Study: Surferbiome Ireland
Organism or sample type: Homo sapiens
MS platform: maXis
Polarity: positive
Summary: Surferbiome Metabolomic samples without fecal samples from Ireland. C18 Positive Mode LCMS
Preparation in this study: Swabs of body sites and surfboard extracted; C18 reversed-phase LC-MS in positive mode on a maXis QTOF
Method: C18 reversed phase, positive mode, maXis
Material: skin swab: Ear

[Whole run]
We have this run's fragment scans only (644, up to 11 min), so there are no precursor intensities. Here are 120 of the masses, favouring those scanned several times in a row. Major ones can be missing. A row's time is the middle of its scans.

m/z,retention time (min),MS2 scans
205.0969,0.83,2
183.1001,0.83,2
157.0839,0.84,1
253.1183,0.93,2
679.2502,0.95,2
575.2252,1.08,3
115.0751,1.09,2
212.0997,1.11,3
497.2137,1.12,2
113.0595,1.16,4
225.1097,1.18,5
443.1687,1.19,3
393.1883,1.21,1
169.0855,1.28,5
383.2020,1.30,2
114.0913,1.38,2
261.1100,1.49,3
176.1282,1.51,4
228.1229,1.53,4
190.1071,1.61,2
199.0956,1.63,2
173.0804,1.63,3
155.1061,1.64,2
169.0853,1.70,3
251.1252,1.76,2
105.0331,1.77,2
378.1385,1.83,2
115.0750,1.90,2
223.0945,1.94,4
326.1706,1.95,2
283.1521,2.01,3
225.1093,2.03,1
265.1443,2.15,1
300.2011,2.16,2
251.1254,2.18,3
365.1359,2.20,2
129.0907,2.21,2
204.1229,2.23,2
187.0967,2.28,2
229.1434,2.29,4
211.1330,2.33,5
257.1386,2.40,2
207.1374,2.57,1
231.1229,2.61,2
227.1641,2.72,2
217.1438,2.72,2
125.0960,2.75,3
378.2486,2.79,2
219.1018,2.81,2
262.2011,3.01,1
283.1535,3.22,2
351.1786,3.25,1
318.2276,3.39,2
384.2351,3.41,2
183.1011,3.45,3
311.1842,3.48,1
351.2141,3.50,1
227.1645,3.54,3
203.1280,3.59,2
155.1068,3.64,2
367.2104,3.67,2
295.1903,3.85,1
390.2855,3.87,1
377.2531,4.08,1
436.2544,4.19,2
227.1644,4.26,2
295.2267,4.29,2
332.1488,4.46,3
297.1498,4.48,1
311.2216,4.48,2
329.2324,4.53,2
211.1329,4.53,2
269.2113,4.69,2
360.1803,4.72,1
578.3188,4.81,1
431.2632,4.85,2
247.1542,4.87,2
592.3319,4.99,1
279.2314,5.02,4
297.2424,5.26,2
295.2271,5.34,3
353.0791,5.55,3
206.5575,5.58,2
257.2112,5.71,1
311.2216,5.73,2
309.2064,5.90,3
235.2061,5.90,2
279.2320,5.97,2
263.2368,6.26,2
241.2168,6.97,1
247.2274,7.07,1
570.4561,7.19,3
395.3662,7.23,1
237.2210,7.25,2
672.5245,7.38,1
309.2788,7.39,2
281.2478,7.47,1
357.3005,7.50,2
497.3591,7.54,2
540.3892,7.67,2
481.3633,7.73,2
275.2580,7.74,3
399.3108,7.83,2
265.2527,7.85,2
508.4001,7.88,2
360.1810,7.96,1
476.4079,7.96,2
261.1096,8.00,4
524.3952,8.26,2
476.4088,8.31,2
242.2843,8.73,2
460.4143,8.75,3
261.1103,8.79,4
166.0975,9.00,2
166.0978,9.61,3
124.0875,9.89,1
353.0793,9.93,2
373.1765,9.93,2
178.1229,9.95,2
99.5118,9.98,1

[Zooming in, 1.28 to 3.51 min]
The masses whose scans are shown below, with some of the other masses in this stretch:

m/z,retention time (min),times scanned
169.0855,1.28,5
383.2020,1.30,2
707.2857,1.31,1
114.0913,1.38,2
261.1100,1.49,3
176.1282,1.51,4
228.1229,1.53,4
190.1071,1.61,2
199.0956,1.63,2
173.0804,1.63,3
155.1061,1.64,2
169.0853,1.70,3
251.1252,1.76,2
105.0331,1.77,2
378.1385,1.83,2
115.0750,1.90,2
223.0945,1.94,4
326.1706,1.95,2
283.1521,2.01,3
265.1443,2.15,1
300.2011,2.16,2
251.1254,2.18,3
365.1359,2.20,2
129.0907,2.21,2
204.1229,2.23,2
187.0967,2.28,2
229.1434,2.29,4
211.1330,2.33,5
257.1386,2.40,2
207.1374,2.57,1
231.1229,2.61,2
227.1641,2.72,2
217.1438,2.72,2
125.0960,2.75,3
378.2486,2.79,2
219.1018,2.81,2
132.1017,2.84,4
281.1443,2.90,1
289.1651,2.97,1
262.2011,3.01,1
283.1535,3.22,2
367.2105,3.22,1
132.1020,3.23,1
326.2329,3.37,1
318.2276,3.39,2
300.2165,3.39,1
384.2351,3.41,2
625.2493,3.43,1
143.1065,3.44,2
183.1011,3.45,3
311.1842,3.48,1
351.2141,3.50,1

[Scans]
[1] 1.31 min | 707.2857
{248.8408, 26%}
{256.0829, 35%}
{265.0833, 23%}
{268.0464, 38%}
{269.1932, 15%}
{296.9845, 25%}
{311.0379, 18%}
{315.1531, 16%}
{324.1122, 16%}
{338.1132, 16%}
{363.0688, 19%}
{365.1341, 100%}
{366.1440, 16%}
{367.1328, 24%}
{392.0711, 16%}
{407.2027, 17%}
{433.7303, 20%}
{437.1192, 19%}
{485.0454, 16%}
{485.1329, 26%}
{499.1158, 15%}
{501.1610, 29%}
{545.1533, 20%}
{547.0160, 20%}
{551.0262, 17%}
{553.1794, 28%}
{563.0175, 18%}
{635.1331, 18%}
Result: Best ion formula, uncertain: C40H44NaO10+. Another ion of the same compound would help confirm this.

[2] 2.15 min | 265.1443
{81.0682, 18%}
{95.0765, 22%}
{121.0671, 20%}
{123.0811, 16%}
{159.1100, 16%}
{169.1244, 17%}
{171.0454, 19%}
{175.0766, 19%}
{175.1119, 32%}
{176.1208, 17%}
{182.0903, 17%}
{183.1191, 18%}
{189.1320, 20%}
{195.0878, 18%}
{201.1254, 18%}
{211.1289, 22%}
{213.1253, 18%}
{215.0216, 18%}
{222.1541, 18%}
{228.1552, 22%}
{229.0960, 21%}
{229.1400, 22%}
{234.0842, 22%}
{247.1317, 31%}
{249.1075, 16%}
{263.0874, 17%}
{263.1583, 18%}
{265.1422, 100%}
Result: C15H21O4+; most likely C15H20O4 as [M+H]+. No structure assigned. Some main peaks are unassigned, so the spectrum may be mixed.

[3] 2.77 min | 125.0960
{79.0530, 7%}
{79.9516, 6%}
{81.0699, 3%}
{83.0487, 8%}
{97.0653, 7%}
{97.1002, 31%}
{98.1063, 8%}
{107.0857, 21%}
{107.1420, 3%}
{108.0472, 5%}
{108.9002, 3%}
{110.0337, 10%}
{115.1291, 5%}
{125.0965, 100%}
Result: The ion is C8H13O+. This scan alone may not settle the call.
Peak formulas, by exact mass:
81.0699 C6H9+ (C2H4O lost)
83.0487 C5H7O+ (C3H6 lost)
97.0653 C6H9O+ (C2H4 lost)
97.1002 C7H13+ (CO lost)
107.0857 C8H11+ (H2O lost)
125.0965 precursor

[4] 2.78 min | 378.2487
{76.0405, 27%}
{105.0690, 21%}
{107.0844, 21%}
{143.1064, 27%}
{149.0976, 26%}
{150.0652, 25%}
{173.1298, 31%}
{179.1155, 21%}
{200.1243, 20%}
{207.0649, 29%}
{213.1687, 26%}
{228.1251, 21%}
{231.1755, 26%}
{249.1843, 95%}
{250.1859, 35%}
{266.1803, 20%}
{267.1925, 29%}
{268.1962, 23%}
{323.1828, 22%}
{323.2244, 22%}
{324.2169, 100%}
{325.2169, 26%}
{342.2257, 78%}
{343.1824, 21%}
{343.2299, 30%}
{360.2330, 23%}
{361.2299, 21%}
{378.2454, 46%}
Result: Best ion formula, uncertain: C18H36NO7+.

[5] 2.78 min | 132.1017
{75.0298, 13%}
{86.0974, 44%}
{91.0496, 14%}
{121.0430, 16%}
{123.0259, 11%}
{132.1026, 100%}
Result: C6H14NO2+; most likely C6H13NO2 as [M+H]+. No structure assigned.

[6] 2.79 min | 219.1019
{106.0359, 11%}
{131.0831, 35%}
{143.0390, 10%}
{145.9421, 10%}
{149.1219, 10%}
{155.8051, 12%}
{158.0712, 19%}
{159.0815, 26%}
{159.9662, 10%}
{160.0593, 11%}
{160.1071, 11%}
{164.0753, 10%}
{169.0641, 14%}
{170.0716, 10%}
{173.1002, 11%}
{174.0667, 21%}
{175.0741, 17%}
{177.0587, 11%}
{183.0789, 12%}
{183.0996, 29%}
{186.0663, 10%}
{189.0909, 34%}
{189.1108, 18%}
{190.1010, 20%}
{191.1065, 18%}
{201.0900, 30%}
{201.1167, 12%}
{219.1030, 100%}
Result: The ion is C13H15O3+.

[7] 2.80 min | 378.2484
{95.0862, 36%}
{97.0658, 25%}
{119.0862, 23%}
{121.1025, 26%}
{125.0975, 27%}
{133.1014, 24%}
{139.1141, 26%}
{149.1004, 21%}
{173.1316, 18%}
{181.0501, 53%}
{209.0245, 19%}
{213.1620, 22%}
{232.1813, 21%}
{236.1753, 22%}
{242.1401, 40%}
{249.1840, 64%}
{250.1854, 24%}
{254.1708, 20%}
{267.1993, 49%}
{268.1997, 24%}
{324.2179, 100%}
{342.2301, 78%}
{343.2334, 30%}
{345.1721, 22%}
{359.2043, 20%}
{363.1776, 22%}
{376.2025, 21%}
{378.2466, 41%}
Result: Best ion formula, uncertain: C18H36NO7+.

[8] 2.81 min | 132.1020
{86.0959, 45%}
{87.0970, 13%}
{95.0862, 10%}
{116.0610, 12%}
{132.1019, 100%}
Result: C6H14NO2+; most likely C6H13NO2 as [M+H]+. No structure assigned. Likely class: Carboxylic acids and derivatives.
Possible structures for C6H13NO2 [M+H]+ (probability):
Leucine, CC(C)CC(N)C(=O)O (0.26)
Isoleucine, CCC(C)C(N)C(=O)O (0.03)
not listed (0.71)
Peak formulas, by exact mass:
86.0959 C5H12N+ (CH2O2 lost)
132.1019 precursor

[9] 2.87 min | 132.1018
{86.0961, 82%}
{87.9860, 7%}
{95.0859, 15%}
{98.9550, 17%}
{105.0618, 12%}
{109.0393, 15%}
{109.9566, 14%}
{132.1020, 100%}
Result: C6H14NO2+; most likely C6H13NO2 as [M+H]+. No structure assigned. Likely class: Carboxylic acids and derivatives.
Possible structures for C6H13NO2 [M+H]+ (probability):
Isoleucine, CCC(C)C(N)C(=O)O (0.13)
Leucine, CC(C)CC(N)C(=O)O (0.05)
not listed (0.82)
Peak formulas, by exact mass:
86.0961 C5H12N+ (CH2O2 lost)
132.1020 precursor

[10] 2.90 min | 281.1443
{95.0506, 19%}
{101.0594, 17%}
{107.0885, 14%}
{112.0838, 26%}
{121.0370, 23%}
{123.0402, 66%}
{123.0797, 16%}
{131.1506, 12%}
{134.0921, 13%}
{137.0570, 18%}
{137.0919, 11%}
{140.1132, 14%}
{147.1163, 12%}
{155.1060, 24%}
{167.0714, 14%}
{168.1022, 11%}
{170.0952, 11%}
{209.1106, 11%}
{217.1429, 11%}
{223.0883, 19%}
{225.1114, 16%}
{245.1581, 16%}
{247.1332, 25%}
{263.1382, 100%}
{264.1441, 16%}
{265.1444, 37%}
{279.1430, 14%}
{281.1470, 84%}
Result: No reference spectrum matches. No confident formula.

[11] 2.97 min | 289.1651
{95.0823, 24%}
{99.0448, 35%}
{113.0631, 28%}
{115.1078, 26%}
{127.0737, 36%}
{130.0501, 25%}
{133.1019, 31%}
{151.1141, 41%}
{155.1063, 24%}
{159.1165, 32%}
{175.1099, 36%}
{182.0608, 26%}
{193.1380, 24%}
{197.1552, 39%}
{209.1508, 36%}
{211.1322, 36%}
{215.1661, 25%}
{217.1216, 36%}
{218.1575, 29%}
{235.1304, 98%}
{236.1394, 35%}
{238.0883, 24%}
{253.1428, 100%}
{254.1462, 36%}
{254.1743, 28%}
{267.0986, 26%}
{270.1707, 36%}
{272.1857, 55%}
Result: Best ion formula, uncertain: C14H25O6+. Some main peaks are unassigned, so the spectrum may be mixed.

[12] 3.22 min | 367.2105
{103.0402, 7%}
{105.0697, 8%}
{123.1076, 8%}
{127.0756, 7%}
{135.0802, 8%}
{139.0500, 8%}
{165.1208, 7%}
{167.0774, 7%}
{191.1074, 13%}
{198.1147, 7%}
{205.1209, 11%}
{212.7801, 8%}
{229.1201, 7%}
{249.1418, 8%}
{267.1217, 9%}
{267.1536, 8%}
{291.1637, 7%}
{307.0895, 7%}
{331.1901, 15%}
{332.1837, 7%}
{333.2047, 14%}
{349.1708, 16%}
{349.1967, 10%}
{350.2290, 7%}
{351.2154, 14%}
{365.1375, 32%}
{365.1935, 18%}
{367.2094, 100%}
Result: Best ion formula, uncertain: C18H32NaO6+. This scan alone may not settle the call.

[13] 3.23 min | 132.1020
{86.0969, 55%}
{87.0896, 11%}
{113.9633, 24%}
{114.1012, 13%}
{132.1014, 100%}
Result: C6H14NO2+; most likely C6H13NO2 as [M+H]+. No structure assigned. Likely class: Carboxylic acids and derivatives.
Possible structures for C6H13NO2 [M+H]+ (probability):
Isoleucine, CCC(C)C(N)C(=O)O (0.24)
Leucine, CC(C)CC(N)C(=O)O (0.04)
not listed (0.72)
Peak formulas, by exact mass:
86.0969 C5H12N+ (CH2O2 lost)
132.1014 precursor

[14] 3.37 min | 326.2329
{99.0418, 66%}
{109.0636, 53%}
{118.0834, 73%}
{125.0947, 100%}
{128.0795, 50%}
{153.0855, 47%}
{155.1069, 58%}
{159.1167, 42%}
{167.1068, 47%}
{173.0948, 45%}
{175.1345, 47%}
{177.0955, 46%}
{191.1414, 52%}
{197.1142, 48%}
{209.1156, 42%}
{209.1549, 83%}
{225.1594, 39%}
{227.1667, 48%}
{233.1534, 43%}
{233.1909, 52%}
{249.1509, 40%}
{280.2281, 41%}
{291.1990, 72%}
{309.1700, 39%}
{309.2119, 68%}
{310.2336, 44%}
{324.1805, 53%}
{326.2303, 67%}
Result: The ion is C18H32NO4+.

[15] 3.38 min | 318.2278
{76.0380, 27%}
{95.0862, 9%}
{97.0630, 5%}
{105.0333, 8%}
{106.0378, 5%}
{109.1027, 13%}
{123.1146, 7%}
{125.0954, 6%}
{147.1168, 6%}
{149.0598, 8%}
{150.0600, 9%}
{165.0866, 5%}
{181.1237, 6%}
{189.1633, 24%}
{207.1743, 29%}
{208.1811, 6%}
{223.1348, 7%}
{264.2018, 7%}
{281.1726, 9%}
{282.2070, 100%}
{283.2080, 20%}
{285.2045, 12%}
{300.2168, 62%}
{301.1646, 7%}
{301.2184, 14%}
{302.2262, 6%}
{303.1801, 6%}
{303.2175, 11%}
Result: C16H32NO5+; most likely C16H31NO5 as [M+H]+. No structure assigned. Likely class: Carboxylic acids and derivatives.
Peak formulas, by exact mass:
95.0862 C7H11+
105.0333 C7H5O+
125.0954 C8H13O+
147.1168 C11H15+
149.0598 C9H9O2+
189.1633 C14H21+
207.1743 C14H23O+
282.2070 C16H28NO3+ (2 H2O lost)
300.2168 C16H30NO4+ (H2O lost)

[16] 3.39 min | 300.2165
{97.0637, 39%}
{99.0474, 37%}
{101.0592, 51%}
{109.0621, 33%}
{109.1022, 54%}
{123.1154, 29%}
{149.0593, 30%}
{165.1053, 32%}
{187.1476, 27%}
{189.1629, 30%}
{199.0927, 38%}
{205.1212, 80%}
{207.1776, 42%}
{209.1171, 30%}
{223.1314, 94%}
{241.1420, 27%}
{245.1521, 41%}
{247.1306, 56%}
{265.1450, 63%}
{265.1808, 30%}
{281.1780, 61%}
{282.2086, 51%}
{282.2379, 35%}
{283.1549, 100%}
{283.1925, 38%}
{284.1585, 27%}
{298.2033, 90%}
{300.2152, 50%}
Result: Best ion formula, uncertain: C16H30NO4+. Another ion of the same compound would help confirm this.

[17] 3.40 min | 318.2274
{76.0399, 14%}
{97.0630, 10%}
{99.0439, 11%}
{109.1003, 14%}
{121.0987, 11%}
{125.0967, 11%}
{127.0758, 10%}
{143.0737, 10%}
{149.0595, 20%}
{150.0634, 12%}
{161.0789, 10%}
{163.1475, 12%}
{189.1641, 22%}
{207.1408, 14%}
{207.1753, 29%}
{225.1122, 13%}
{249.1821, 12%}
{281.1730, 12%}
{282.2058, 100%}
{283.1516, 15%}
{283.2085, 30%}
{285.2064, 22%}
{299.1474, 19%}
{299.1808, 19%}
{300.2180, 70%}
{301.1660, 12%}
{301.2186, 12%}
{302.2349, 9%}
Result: Best ion formula, uncertain: C16H32NO5+.
Peak formulas, by exact mass:
76.0399 C2H6NO2+
99.0439 C5H7O2+
109.1003 C8H13+
125.0967 C8H13O+
127.0758 C7H11O2+
143.0737 C10H9N+•
149.0595 C9H9O2+
163.1475 C12H19+
189.1641 C14H21+
207.1753 C14H23O+
282.2058 C16H28NO3+ (2 H2O lost)
300.2180 C16H30NO4+ (H2O lost)

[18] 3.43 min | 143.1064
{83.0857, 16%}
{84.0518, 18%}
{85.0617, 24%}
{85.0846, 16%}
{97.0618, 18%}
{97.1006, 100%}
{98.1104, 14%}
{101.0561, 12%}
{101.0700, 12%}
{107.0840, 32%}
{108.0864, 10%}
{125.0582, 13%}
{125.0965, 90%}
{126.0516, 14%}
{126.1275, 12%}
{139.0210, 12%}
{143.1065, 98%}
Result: The ion is C8H15O2+. This scan alone may not settle the call.
Possible structures for C8H14O2 [M+H]+ (probability):
4,6-dimethyloxepan-2-one, CC1COC(=O)CC(C)C1 (0.10)
CCCC1CCCC(=O)O1 (0.09)
4-butyloxolan-2-one, CCCCC1COC(=O)C1 (0.07)
gamma-Octanolactone, CCCCC1CCC(=O)O1 (0.06)
not listed (0.68)
Peak formulas, by exact mass:
83.0857 C6H11+ (C2H4O2 lost)
97.1006 C7H13+ (CH2O2 lost)
125.0965 C8H13O+ (H2O lost)
143.1065 precursor

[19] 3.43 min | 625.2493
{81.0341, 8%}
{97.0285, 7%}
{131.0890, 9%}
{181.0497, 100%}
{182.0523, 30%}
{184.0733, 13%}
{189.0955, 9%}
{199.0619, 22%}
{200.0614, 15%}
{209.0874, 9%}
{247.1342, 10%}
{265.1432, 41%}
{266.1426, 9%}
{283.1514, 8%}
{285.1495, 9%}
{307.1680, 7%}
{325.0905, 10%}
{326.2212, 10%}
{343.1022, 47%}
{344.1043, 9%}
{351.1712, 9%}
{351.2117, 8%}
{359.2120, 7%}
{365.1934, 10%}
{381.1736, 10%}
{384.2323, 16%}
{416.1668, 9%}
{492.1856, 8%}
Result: Best ion formula, uncertain: C30H41O14+.
Possible structures for C30H40O14 [M+H]+ (probability):
COc1cc(C(=O)OCC2OC(OC3CC4(C)COC(C)(C3)C4(O)C=CC(C)=CC(=O)O)C(O)C(O)C2O)cc(OC)c1O (0.29)
not listed (0.71)
Peak formulas, by exact mass:
81.0341 C5H5O+
97.0285 C5H5O2+
181.0497 C9H9O4+
247.1342 C15H19O3+
265.1432 C15H21O4+
285.1495 C18H21O3+
307.1680 C21H23O2+
325.0905 C15H17O8+
343.1022 C15H19O9+
351.2117 C27H27+
381.1736 C16H29O10+

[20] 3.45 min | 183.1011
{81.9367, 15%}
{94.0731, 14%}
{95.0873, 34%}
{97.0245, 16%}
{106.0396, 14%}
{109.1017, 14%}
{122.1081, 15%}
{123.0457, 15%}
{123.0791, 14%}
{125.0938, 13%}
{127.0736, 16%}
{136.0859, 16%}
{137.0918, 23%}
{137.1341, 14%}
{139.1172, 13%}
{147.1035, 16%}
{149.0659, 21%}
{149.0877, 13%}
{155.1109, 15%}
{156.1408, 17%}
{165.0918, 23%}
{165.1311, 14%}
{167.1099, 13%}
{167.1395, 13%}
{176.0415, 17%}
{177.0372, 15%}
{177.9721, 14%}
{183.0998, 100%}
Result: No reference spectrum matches. No confident formula. Precursor loses C2H4O2 to 123.0791. Low-mass fragments fit 165.0918 C10H13O2+, 109.1017 C8H13+.

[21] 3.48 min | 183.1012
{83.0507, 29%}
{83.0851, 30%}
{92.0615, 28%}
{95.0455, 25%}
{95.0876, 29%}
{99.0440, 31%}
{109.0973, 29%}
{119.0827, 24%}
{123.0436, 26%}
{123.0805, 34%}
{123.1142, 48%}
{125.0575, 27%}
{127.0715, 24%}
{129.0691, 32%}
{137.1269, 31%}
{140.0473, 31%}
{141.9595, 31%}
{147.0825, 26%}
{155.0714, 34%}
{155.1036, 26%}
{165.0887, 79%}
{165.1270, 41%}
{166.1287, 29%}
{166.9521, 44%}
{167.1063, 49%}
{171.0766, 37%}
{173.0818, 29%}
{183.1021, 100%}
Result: Best ion formula, uncertain: C10H15O3+.

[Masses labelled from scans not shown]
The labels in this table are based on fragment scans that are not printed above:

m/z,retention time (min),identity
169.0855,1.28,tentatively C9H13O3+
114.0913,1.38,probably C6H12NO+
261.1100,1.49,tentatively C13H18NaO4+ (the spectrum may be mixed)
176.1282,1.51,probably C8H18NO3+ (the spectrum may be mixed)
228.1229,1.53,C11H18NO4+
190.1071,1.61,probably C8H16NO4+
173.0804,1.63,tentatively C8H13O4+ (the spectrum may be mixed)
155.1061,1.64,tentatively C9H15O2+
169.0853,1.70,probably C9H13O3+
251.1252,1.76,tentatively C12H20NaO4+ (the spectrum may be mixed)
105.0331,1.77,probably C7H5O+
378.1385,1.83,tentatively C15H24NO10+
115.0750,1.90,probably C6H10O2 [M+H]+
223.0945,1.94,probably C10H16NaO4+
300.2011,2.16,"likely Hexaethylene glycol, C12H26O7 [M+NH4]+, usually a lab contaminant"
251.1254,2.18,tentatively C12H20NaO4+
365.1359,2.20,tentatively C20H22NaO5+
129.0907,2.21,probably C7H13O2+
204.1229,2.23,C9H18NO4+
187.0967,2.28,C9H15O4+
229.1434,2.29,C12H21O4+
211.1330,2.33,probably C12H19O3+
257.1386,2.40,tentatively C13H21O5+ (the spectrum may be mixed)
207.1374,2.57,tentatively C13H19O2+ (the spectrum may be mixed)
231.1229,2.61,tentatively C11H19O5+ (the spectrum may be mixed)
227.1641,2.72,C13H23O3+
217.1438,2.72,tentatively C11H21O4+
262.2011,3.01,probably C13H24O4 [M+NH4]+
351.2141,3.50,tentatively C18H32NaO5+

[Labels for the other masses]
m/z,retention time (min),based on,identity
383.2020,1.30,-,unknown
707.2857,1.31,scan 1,tentatively C40H44NaO10+
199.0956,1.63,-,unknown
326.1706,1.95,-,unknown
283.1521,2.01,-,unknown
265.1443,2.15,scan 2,probably C15H20O4 [M+H]+ (the spectrum may be mixed)
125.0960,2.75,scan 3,probably C8H13O+
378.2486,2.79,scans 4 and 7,tentatively C18H36NO7+
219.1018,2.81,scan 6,probably C13H15O3+
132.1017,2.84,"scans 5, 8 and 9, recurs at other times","probably C6H13NO2 [M+H]+ (perhaps background, or a peak's tail)"
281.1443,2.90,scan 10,unknown
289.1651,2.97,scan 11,tentatively C14H25O6+ (the spectrum may be mixed)
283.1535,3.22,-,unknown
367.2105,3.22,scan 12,tentatively C18H32NaO6+
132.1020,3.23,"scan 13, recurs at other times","probably C6H13NO2 [M+H]+ (perhaps background, or a peak's tail)"
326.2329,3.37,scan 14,probably C18H32NO4+
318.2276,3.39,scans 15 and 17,probably C16H31NO5 [M+H]+
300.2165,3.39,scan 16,tentatively C16H30NO4+
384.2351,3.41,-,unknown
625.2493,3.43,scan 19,tentatively C30H41O14+
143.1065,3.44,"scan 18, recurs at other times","probably C8H15O2+ (perhaps background, or a peak's tail)"
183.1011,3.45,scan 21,tentatively C10H15O3+
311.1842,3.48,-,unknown